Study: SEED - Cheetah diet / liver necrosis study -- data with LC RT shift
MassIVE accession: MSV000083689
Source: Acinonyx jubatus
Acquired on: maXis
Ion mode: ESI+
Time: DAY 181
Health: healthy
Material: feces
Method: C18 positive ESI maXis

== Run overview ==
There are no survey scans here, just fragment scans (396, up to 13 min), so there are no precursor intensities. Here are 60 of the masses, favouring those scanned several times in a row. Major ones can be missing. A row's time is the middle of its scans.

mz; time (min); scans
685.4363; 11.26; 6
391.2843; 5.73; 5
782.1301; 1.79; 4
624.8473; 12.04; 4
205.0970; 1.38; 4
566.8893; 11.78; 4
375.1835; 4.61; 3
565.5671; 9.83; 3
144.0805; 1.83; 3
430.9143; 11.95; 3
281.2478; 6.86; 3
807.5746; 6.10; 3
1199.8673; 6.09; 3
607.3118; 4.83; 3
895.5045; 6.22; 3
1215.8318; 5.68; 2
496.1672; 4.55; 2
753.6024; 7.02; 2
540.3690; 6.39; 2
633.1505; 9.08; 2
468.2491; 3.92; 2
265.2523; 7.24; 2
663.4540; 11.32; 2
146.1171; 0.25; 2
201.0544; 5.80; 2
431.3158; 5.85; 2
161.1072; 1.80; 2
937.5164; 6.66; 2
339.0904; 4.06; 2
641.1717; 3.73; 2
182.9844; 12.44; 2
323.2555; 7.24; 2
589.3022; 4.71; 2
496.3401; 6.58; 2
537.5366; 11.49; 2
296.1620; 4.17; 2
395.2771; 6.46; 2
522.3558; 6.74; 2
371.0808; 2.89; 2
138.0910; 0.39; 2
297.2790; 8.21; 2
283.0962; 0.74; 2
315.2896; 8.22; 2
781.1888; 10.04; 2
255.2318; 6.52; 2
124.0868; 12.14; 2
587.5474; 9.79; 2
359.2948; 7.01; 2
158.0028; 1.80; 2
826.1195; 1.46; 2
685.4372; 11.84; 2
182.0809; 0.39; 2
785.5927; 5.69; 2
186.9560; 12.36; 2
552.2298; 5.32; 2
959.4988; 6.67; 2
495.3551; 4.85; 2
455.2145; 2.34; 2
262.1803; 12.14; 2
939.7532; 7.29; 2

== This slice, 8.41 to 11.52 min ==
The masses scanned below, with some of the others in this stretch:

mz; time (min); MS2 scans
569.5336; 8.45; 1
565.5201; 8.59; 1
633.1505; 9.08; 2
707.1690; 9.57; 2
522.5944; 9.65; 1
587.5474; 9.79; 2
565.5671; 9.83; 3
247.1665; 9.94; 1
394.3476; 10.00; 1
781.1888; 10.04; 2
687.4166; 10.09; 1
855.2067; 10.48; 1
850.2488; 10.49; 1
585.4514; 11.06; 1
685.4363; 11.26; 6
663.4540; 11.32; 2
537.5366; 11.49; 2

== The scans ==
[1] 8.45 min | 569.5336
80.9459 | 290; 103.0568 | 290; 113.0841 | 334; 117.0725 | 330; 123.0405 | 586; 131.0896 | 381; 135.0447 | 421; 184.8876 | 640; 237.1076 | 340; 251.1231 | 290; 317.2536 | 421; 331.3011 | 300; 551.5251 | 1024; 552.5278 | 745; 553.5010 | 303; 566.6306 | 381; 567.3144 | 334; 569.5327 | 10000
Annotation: Reads as inorganic or metal-containing ion. A better scan would help confirm this.

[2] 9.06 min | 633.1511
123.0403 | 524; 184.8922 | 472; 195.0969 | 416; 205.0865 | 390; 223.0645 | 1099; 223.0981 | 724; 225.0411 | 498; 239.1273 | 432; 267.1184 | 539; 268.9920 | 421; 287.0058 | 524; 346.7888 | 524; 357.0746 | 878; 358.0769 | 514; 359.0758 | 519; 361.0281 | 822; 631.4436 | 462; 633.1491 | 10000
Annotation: Reads as siloxane background ion. A better scan would help confirm this.

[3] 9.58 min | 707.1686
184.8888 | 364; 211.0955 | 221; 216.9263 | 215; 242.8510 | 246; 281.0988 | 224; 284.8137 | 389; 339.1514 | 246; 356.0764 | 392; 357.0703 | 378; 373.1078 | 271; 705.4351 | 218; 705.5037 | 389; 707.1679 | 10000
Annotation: Reads as siloxane background ion. A better scan would help confirm this.

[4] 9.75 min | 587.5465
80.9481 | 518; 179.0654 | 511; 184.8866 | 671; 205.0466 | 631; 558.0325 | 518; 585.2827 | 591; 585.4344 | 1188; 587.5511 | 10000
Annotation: Best ion formula, uncertain: C36H72N2NaO2+. This ion alone may not settle the call.

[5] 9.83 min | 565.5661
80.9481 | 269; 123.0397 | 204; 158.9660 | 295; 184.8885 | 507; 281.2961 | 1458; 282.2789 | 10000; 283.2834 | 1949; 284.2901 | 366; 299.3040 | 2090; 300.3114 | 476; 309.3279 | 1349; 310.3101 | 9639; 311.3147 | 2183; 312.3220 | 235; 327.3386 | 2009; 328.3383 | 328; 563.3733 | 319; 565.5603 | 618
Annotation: Best ion formula, uncertain: C36H73N2O2+. The call may need more than this one scan.
Annotated peaks:
282.2789: C18H36NO+
299.3040: C18H39N2O+
310.3101: C20H40NO+
565.5603: precursor
Ranked candidates for C36H72N2O2 [M+H]+:
N-[2-(hexadecanoylamino)ethyl]octadecanamide, CCCCCCCCCCCCCCCCCC(=O)NCCNC(=O)CCCCCCCCCCCCCCC (11%)
CCCCCCCCCCCCCCCC(=O)NCCN(CC)C(=O)CCCCCCCCCCCCCCC (in silico) (5%)
not listed (84%)

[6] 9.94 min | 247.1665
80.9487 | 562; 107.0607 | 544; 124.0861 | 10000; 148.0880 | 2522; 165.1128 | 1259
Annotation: Best ion formula, uncertain: C12H19N6+.
Annotated peaks:
107.0607: C6H7N2+
124.0861: C6H10N3+
165.1128: C8H13N4+ loss of C4H6N2

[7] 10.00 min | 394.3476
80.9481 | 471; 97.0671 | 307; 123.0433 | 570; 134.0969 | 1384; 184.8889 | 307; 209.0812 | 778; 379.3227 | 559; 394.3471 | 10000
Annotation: Ion formula C28H44N+; adduct and structure open. A better scan would help confirm this.

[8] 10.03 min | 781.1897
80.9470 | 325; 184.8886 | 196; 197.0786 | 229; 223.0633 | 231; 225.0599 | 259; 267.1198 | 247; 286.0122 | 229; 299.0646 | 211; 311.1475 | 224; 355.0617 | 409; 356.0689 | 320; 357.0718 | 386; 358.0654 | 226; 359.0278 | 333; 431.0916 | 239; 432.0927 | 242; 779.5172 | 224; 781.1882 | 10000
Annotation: Reads as siloxane background ion. A better scan would help confirm this.

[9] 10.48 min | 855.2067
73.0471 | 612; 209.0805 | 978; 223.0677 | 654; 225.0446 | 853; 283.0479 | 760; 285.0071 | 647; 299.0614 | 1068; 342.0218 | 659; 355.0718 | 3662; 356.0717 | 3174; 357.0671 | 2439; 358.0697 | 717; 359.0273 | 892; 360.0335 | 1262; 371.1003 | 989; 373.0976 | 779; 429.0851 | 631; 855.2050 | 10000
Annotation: Reads as siloxane background ion. A better scan would help confirm this.

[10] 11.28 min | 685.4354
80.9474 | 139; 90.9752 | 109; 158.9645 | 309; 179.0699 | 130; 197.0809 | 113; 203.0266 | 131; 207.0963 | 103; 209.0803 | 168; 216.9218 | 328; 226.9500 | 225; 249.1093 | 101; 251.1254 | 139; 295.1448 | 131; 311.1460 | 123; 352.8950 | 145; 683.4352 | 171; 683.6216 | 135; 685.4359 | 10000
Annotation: Best ion formula, uncertain: C42H63NaO4P+. A better scan would help confirm this.

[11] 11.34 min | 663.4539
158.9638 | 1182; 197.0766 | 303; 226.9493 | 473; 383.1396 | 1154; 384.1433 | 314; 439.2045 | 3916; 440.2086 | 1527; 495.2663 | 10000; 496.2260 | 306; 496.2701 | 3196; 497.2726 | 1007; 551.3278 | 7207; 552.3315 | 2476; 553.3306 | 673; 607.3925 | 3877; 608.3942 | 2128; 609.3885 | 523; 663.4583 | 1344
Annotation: Tris(2,4-di-tert-butylphenyl)phosphate, C42H63O4P, [M+H]+, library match (level 2). SMILES CC(C)(C)c1ccc(OP(=O)(Oc2ccc(C(C)(C)C)cc2C(C)(C)C)Oc2ccc(C(C)(C)C)cc2C(C)(C)C)c(C(C)(C)C)c1.
Annotated peaks:
383.1396: C22H24O4P+
495.2663: C30H40O4P+
551.3278: C34H48O4P+
607.3925: C38H56O4P+ loss of C4H8
663.4583: precursor

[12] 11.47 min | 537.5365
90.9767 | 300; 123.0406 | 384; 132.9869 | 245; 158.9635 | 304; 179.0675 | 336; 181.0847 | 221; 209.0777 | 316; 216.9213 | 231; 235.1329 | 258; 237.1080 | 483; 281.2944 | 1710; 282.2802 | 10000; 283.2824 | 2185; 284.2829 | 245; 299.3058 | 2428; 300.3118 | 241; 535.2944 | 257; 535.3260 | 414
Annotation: Best ion formula, uncertain: C34H69N2O2+. A better scan would help confirm this.

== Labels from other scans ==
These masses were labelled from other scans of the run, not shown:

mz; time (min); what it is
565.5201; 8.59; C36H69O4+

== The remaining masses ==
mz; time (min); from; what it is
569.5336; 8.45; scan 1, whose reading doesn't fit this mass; no label
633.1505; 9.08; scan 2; probably a siloxane background ion
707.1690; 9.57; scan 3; probably a siloxane background ion
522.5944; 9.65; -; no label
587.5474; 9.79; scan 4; tentatively C36H72N2NaO2+
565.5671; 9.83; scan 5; tentatively C36H73N2O2+
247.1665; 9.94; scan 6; tentatively C12H19N6+
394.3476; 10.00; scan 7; probably C28H44N+
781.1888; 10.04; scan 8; probably a siloxane background ion
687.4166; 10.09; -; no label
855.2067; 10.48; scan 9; probably a siloxane background ion
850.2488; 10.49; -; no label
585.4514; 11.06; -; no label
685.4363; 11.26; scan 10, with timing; probably [M+Na]+ of the molecule that gives 663.4540 (putatively Tris(2,4-di-tert-butylphenyl)phosphate), usually a lab contaminant
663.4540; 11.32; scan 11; putatively Tris(2,4-di-tert-butylphenyl)phosphate, C42H63O4P [M+H]+, usually a lab contaminant
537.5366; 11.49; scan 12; tentatively C34H69N2O2+

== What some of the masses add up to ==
- At 11.32 min, 2 masses probably come from one molecule, putatively Tris(2,4-di-tert-butylphenyl)phosphate (C42H63O4P), usually a lab contaminant: 663.4540 [M+H]+ and 685.4363 [M+Na]+.